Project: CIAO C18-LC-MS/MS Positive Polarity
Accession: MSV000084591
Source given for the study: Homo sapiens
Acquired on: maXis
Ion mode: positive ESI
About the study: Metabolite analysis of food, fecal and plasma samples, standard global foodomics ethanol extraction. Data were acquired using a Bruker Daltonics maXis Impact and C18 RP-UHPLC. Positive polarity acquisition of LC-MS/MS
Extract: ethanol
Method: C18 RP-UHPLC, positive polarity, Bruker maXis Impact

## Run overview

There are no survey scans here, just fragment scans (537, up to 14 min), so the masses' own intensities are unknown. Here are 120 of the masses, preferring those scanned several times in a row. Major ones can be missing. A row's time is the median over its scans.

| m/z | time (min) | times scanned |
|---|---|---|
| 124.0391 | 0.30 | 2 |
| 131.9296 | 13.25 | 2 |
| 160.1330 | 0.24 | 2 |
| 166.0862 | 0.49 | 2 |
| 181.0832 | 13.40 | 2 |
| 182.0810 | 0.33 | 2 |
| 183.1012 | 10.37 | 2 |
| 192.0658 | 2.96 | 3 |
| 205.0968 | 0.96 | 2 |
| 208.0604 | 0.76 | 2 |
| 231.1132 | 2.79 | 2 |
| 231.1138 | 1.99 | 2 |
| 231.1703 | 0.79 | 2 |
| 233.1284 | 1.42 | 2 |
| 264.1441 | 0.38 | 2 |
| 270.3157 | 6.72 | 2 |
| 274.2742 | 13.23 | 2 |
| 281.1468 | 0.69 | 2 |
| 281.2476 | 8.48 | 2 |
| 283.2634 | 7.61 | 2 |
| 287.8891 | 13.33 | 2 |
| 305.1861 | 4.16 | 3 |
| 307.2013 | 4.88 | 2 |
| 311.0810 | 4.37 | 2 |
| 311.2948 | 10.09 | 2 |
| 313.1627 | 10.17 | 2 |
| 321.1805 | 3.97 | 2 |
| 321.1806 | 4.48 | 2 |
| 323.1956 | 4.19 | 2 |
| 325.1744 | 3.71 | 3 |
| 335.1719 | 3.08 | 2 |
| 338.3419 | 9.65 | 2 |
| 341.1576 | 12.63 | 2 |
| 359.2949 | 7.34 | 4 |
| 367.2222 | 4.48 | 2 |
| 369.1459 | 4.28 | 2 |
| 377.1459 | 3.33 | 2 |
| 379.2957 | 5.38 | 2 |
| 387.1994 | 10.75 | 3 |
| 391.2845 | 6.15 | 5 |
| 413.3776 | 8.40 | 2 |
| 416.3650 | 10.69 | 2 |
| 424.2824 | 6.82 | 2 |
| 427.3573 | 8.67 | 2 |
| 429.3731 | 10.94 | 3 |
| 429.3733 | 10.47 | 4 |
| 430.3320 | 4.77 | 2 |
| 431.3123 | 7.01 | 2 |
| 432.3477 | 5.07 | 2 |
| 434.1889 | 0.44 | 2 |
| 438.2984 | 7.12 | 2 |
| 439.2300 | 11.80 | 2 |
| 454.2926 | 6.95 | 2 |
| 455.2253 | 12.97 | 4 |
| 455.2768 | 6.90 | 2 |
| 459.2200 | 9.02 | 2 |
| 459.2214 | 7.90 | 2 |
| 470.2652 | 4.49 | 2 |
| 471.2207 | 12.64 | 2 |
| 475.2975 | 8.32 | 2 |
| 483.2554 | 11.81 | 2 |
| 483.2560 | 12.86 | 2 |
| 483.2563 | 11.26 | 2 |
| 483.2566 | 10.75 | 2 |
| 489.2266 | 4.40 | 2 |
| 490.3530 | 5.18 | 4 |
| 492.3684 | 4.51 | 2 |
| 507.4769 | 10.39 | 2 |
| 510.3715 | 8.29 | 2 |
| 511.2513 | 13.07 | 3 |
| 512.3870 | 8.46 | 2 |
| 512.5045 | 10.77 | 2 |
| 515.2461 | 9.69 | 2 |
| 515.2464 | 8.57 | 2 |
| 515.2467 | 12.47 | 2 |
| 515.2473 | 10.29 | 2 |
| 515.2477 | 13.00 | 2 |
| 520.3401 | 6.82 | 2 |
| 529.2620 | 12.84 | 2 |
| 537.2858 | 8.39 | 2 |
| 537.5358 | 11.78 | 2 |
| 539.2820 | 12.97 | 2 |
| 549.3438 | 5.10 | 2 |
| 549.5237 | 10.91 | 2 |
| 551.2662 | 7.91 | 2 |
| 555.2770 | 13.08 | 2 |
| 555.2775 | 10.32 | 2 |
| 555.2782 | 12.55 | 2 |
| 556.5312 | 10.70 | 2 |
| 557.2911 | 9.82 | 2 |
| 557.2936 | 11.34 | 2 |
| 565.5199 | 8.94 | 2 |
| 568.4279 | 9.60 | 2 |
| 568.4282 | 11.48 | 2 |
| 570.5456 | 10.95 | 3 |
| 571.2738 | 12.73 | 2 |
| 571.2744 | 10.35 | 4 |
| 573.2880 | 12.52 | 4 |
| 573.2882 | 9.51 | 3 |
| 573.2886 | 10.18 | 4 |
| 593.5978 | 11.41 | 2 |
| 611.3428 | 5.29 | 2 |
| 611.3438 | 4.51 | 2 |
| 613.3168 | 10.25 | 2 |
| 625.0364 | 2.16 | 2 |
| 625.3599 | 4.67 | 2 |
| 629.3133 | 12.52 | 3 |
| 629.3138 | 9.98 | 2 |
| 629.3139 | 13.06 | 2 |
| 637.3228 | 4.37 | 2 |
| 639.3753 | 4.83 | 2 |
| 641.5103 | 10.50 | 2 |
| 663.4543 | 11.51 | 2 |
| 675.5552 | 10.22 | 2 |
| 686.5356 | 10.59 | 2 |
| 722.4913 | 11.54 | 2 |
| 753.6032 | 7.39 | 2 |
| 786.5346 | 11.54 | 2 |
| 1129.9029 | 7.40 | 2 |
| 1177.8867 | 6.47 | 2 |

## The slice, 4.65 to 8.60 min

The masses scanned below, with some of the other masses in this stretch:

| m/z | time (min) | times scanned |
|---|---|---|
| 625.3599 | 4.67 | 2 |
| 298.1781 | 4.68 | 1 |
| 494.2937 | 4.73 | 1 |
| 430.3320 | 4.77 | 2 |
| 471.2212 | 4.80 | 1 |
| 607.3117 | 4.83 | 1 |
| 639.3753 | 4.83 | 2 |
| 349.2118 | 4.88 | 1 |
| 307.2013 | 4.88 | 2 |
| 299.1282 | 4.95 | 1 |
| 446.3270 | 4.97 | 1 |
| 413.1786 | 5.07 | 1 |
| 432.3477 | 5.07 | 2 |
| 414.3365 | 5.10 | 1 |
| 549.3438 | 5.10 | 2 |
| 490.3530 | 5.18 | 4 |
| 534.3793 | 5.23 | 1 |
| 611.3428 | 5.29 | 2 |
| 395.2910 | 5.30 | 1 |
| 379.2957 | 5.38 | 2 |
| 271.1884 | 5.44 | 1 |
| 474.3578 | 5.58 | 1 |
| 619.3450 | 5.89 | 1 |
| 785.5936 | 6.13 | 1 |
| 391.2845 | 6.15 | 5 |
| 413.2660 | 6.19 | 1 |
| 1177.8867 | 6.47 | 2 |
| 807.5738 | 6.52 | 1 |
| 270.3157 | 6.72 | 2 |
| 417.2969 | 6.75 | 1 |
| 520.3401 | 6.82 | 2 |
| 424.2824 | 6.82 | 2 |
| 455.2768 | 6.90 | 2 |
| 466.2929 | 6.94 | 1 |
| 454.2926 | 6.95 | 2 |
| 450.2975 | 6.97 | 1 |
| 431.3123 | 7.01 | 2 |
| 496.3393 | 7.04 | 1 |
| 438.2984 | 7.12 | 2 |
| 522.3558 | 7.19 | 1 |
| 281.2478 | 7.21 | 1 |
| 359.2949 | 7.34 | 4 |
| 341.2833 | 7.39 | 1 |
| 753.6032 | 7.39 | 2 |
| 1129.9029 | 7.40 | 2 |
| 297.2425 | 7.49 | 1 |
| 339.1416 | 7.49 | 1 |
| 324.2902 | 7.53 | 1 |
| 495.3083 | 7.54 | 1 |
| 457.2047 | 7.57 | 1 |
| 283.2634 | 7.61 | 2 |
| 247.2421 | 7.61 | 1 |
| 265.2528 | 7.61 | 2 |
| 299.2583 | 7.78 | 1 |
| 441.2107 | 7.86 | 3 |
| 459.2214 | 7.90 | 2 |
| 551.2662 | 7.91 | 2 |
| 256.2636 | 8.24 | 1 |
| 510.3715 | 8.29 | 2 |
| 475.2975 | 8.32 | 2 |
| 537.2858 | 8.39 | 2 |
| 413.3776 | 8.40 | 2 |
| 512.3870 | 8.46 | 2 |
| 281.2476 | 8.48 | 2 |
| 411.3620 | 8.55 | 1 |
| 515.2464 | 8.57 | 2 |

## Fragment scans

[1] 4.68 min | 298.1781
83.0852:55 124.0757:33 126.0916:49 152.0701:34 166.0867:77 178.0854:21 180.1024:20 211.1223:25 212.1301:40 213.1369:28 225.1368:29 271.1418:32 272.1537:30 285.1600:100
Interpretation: Fragments with one fitting formula: 152.0701 C8H10NO2+, 126.0916 C7H12NO+, 124.0757 C7H10NO+, 83.0852 C6H11+.

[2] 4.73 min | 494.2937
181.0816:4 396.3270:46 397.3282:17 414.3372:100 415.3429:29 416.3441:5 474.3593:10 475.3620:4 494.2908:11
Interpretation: Ion formula C27H44NO5S+; adduct and structure open.

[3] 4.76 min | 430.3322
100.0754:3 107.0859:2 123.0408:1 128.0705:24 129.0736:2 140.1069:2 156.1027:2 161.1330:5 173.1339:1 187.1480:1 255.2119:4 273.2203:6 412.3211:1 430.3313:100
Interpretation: Likely formula C27H43NO3 ([M+H]+, ion C27H44NO3+).
Fragment ions:
  430.3313: C27H44NO3+ precursor
  412.3211: C27H42NO2+
  273.2203: C19H29O+
  187.1480: C14H19+
  161.1330: C12H17+
  140.1069: C8H14NO+
  128.0705: C6H10NO2+
  107.0859: C8H11+
  100.0754: C5H10NO+

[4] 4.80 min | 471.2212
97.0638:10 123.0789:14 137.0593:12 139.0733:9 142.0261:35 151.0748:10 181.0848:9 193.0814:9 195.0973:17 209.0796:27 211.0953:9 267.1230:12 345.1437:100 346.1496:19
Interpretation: No annotation.

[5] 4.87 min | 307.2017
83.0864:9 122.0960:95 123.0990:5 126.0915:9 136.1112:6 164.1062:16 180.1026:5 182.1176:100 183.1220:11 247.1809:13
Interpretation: Tentative composition C17H27N2O3+.
Fragment ions:
  247.1809: C15H23N2O+
  182.1176: C10H16NO2+
  164.1062: C10H14NO+
  136.1112: C9H14N+
  126.0915: C7H12NO+
  122.0960: C8H12N+
  83.0864: C6H11+

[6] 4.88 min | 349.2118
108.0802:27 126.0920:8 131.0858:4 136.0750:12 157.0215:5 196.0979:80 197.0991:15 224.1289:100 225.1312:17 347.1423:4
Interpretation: Fragments with one fitting formula: 136.0750 C8H10NO+, 108.0802 C7H10N+.

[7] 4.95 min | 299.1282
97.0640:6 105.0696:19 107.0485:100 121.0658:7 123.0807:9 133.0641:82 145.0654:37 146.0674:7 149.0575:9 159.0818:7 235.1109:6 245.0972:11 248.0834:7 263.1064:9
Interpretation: Likely Enterolactone, O=C1OCC(Cc2cccc(O)c2)C1Cc1cccc(O)c1 (C18H18O4, [M+H]+).
Fragment ions:
  263.1064: C18H15O2+
  235.1109: C17H15O+
  145.0654: C10H9O+
  133.0641: C9H9O+
  107.0485: C7H7O+
  105.0696: C8H9+
  97.0640: C6H9O+
Chance of each structure for C18H18O4 [M+H]+:
  Enterolactone, O=C1OCC(Cc2cccc(O)c2)C1Cc1cccc(O)c1 86%
  none of these 14%

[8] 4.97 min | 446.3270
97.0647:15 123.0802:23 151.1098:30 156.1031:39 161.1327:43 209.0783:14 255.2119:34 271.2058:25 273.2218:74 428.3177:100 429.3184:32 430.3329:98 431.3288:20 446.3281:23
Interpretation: Ion formula C27H44NO4+; adduct and structure open. A better scan would help confirm this.

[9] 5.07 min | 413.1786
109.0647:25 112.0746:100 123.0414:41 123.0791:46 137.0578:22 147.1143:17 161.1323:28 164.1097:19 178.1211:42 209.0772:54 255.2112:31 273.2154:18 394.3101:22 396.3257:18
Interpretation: Fragments with one fitting formula: 161.1323 C12H17+, 109.0647 C7H9O+.

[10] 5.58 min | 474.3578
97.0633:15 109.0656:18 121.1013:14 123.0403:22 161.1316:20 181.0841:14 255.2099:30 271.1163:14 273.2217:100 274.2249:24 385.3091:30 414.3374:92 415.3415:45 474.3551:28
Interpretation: Ion formula C29H48NO4+; adduct and structure open.

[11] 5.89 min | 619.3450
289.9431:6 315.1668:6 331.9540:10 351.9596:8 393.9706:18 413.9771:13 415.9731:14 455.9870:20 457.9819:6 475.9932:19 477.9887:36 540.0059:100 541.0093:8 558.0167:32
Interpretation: Tentative composition C33H48N4NaO6+. A better scan would help confirm this. Much of the strong signal is not assigned to this ion.

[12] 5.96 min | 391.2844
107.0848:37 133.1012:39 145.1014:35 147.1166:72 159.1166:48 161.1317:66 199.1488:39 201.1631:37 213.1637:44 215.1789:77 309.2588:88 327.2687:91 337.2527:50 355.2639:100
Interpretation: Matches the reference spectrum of 12-Ketolithocholic acid. Formula C24H38O4, ion [M+H]+, structure CC(CCC(=O)O)C1CCC2C3CCC4CC(O)CCC4(C)C3CC(=O)C12C.
Fragment ions:
  337.2527: C24H33O+
  327.2687: C23H35O+
  215.1789: C16H23+
  213.1637: C16H21+
  201.1631: C15H21+
  161.1317: C12H17+
  159.1166: C12H15+
  147.1166: C11H15+
  145.1014: C11H13+
  133.1012: C10H13+
  107.0848: C8H11+

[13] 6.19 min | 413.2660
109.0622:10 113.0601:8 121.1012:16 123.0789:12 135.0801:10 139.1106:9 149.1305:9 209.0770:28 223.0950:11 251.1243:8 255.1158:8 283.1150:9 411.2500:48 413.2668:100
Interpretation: This mass peaks at the same time as that of scan 12, and the two masses fit one molecule, C24H38O4, as [M+H]+ there and [M+Na]+ here. That would make the ion C24H38NaO4+.

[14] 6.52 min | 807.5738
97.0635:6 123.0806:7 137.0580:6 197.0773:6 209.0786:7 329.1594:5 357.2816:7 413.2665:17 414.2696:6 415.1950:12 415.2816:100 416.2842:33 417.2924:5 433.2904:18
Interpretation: Tentative composition C48H80NaO8+.
Fragment ions:
  433.2904: C24H42NaO5+
  415.2816: C24H40NaO4+
  413.2665: C24H38NaO4+
  329.1594: C16H25O7+

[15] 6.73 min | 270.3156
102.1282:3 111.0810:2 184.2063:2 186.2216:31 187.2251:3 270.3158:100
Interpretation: Ion formula C18H40N+; adduct and structure open. Likely class: Organonitrogen compounds. A better scan would help confirm this.
Fragment ions:
  270.3158: C18H40N+ precursor
  186.2216: C12H28N+
  184.2063: C12H26N+
  102.1282: C6H16N+

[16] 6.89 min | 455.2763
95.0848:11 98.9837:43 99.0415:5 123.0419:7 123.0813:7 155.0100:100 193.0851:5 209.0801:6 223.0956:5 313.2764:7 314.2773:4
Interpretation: Likely formula C21H43O8P ([M+H]+, ion C21H44O8P+). A better scan would help confirm this.
Fragment ions:
  223.0956: C12H15O4+
  193.0851: C11H13O3+
  155.0100: C3H8O5P+
  98.9837: H4O4P+
  95.0848: C7H11+
Chance of each structure for C21H43O8P [M+H]+:
  CCCCCCCCCCCCCCCC(=O)OCC(O)COP(=O)(O)OCCO (in silico) 14%
  CCCCCCCCCCCCCC(=O)OCC(O)COP(=O)(O)OCC(O)CC 6%
  CCCCCCCCCCCCCCCC(=O)OCC(COP(=O)(O)O)OCCO 4%
  none of these 76%

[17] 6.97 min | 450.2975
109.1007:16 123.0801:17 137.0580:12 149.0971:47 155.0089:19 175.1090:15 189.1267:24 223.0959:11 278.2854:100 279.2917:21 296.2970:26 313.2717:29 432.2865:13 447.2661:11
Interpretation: Tentative composition C22H45NO6P+.

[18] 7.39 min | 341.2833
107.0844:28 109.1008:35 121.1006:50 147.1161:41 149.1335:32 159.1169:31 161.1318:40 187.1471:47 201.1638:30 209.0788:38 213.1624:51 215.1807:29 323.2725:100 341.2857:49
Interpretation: Likely formula C24H40O3 ([M+H-2H2O]+, ion C24H37O+).
Fragment ions:
  341.2857: C24H37O+ precursor
  323.2725: C24H35+
  201.1638: C15H21+
  187.1471: C14H19+
  161.1318: C12H17+
  159.1169: C12H15+
  147.1161: C11H15+
  109.1008: C8H13+
  107.0844: C8H11+
Chance of each structure for C24H40O3 [M+H-2H2O]+:
  CC(CCC=O)C1CCC2C3C(O)CC4CCCCC4(C)C3CC(O)C12C 5%
  CC(CCC=O)C1CCC2C3CCC4CC(O)CCC4(C)C3CC(O)C12C 4%
  C=CCC(C)C1CCC2C3C(O)CC4CC(O)CCC4(C)C3CC(O)C12C (in silico) 4%
  CC(CCC=O)C1CCC2C3CC(O)C4CC(O)CCC4(C)C3CCC12C 3%
  none of these 84%

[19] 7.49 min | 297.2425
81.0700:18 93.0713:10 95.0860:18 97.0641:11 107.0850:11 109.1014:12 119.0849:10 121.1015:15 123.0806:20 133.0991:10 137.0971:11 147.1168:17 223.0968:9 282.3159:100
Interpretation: Ion formula C18H33O3+; adduct and structure open.
Fragment ions:
  147.1168: C11H15+
  119.0849: C9H11+
  109.1014: C8H13+
  107.0850: C8H11+
  97.0641: C6H9O+
  95.0860: C7H11+
  81.0700: C6H9+

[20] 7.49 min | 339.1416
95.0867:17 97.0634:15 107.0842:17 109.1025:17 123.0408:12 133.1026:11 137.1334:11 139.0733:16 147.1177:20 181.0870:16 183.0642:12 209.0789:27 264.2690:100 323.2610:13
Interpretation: Tentative composition C15H24NaO7+.

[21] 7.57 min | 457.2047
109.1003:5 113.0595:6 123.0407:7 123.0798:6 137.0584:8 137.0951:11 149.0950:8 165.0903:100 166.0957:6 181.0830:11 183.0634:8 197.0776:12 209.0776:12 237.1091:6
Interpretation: Tentative composition C20H34NaO10+. The call may need more than this one scan.
Fragment ions:
  183.0634: C7H12NaO4+
  165.0903: C10H13O2+
  149.0950: C10H13O+
  137.0951: C9H13O+
  113.0595: C6H9O2+
  109.1003: C8H13+

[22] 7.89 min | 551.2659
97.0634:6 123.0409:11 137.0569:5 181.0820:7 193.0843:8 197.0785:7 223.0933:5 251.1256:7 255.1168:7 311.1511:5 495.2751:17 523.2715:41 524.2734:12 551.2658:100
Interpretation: No annotation.

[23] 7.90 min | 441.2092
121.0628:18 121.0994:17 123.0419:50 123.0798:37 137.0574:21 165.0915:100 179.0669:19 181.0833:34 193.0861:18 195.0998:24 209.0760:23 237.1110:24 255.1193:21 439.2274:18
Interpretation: Unknown.

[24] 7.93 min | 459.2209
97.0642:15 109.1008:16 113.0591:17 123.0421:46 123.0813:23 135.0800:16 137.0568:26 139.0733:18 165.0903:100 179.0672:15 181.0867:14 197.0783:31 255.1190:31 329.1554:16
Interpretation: Fragments with one fitting formula: 135.0800 C9H11O+, 113.0591 C6H9O2+, 109.1008 C8H13+, 97.0642 C6H9O+.

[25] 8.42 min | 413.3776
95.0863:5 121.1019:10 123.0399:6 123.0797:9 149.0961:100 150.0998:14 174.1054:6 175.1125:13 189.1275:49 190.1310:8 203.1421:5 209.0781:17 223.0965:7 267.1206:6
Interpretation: Tentatively alpha-Tocopherol, Cc1c(C)c2c(c(C)c1O)CCC(C)(CCCC(C)CCCC(C)CCCC(C)C)O2 or a related isomer (C29H50O2, [M+H-H2O]+). The call may need more than this one scan.
Fragment ions:
  203.1421: C14H19O+
  189.1275: C13H17O+
  149.0961: C10H13O+
  95.0863: C7H11+

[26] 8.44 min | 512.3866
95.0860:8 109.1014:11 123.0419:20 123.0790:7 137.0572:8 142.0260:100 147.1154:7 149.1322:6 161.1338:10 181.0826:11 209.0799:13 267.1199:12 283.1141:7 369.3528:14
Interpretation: Tentative composition C29H55NO4P+.
Fragment ions:
  149.1322: C11H17+
  142.0260: C2H9NO4P+
  109.1014: C8H13+
  95.0860: C7H11+
Chance of each structure for C29H54NO4P [M+H]+:
  CC(C)CCCC(C)C1CCC2C3CCC4CC(OP(=O)(O)OCCN)CCC4(C)C3CCC12C (in silico) 13%
  CC(C)CCCC(C)C1CCC2C3CCC4CC(NCCOP(=O)(O)O)CCC4(C)C3CCC12C (in silico) 3%
  none of these 84%

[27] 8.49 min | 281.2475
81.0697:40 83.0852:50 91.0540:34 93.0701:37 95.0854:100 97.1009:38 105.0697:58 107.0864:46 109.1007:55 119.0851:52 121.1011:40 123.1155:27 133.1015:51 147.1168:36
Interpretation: A weak lead: FA 18:2, C18H32O2, [M+H]+.
Fragment ions:
  147.1168: C11H15+
  133.1015: C10H13+
  119.0851: C9H11+
  109.1007: C8H13+
  105.0697: C8H9+
  97.1009: C7H13+
  95.0854: C7H11+
  93.0701: C7H9+
  91.0540: C7H7+
  83.0852: C6H11+
  81.0697: C6H9+

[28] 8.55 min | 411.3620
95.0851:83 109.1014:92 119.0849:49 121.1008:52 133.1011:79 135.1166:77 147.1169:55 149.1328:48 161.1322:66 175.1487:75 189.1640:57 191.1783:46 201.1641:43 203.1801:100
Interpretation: Ion formula C29H47O+; adduct and structure open.
Fragment ions:
  201.1641: C15H21+
  191.1783: C14H23+
  189.1640: C14H21+
  175.1487: C13H19+
  161.1322: C12H17+
  149.1328: C11H17+
  147.1169: C11H15+
  135.1166: C10H15+
  133.1011: C10H13+
  119.0849: C9H11+
  109.1014: C8H13+
  95.0851: C7H11+

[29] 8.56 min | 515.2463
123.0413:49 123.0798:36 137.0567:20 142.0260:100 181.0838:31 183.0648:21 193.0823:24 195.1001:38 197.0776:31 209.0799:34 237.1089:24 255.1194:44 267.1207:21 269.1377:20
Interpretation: Tentative composition C21H35N6O9+. The call may need more than this one scan.
Fragment ions:
  269.1377: C14H21O5+
  267.1207: C12H17N3O4+•
  183.0648: C9H11O4+
  142.0260: C6H6O4+•

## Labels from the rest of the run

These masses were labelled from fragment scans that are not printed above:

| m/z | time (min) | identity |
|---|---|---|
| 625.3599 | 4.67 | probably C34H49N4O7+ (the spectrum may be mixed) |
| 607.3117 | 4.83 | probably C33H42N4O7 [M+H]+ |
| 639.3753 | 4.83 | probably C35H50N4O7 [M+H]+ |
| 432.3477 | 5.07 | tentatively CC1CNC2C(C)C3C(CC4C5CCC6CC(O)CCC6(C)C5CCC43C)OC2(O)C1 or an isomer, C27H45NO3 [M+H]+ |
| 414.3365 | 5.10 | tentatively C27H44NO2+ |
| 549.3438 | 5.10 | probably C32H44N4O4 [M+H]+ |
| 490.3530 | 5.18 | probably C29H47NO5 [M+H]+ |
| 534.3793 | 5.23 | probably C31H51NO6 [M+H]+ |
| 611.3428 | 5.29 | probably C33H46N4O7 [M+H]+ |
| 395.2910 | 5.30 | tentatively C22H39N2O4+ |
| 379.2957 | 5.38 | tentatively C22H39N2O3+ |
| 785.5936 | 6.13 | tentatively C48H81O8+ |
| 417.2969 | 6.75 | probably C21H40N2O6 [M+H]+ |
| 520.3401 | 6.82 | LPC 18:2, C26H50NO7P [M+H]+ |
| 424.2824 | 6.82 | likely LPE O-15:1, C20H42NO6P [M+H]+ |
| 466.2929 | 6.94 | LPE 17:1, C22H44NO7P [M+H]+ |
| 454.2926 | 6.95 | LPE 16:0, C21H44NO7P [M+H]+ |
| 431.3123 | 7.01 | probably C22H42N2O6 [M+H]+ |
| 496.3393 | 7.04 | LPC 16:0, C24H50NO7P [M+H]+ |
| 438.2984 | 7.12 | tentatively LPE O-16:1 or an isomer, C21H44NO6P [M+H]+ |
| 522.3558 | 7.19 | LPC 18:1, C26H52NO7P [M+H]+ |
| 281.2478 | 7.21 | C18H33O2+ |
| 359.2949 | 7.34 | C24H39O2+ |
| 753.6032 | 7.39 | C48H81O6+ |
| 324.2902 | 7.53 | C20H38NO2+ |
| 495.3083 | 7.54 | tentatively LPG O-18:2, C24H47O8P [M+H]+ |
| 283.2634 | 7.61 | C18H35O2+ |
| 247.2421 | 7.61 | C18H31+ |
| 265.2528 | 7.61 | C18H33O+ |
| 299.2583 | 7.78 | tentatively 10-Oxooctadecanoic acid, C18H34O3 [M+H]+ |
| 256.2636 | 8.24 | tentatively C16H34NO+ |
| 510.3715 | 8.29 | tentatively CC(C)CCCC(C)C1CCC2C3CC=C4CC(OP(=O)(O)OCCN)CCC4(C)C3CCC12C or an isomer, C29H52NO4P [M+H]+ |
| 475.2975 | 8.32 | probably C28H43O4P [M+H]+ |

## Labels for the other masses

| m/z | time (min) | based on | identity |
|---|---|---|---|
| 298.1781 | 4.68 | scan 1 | no label |
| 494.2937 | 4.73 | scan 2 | probably C27H44NO5S+ |
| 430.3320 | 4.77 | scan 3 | probably C27H43NO3 [M+H]+ |
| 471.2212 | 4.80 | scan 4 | no label |
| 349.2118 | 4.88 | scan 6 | no label |
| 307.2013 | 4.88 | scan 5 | tentatively C17H27N2O3+ |
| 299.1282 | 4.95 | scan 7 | likely Enterolactone, C18H18O4 [M+H]+ |
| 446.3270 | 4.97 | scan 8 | probably C27H44NO4+ |
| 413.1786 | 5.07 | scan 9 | no label |
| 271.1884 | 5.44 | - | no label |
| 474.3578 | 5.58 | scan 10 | probably C29H48NO4+ |
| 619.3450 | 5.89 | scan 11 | tentatively C33H48N4NaO6+ (the spectrum may be mixed) |
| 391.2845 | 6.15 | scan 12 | putatively 12-Ketolithocholic acid, C24H38O4 [M+H]+ |
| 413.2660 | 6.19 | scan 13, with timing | probably [M+Na]+ of the molecule that gives 391.2845 (putatively 12-Ketolithocholic acid) |
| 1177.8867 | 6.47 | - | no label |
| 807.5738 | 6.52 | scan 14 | tentatively C48H80NaO8+ |
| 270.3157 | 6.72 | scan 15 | probably C18H40N+ |
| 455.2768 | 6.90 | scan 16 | probably C21H43O8P [M+H]+ |
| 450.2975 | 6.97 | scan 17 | tentatively C22H45NO6P+ |
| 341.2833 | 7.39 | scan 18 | probably C24H40O3 [M+H-2H2O]+ |
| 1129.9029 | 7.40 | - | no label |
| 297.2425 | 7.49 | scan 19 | C18H33O3+ |
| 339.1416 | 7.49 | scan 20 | tentatively C15H24NaO7+ |
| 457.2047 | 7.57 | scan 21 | tentatively C20H34NaO10+ |
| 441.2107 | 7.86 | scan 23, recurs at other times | no label (perhaps background, or a peak's tail) |
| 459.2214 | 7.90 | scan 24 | no label |
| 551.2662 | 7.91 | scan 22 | no label |
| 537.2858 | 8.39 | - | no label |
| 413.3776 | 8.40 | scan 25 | tentatively alpha-Tocopherol or an isomer, C29H50O2 [M+H-H2O]+ |
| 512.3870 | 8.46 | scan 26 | tentatively C29H55NO4P+ |
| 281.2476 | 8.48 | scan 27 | tentatively FA 18:2, C18H32O2 [M+H]+ |
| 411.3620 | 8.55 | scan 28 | C29H47O+ |
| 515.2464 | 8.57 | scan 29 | tentatively C21H35N6O9+ |

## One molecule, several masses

- At 6.15 min, 2 masses probably come from one molecule, putatively 12-Ketolithocholic acid (C24H38O4): 391.2845 [M+H]+ and 413.2660 [M+Na]+.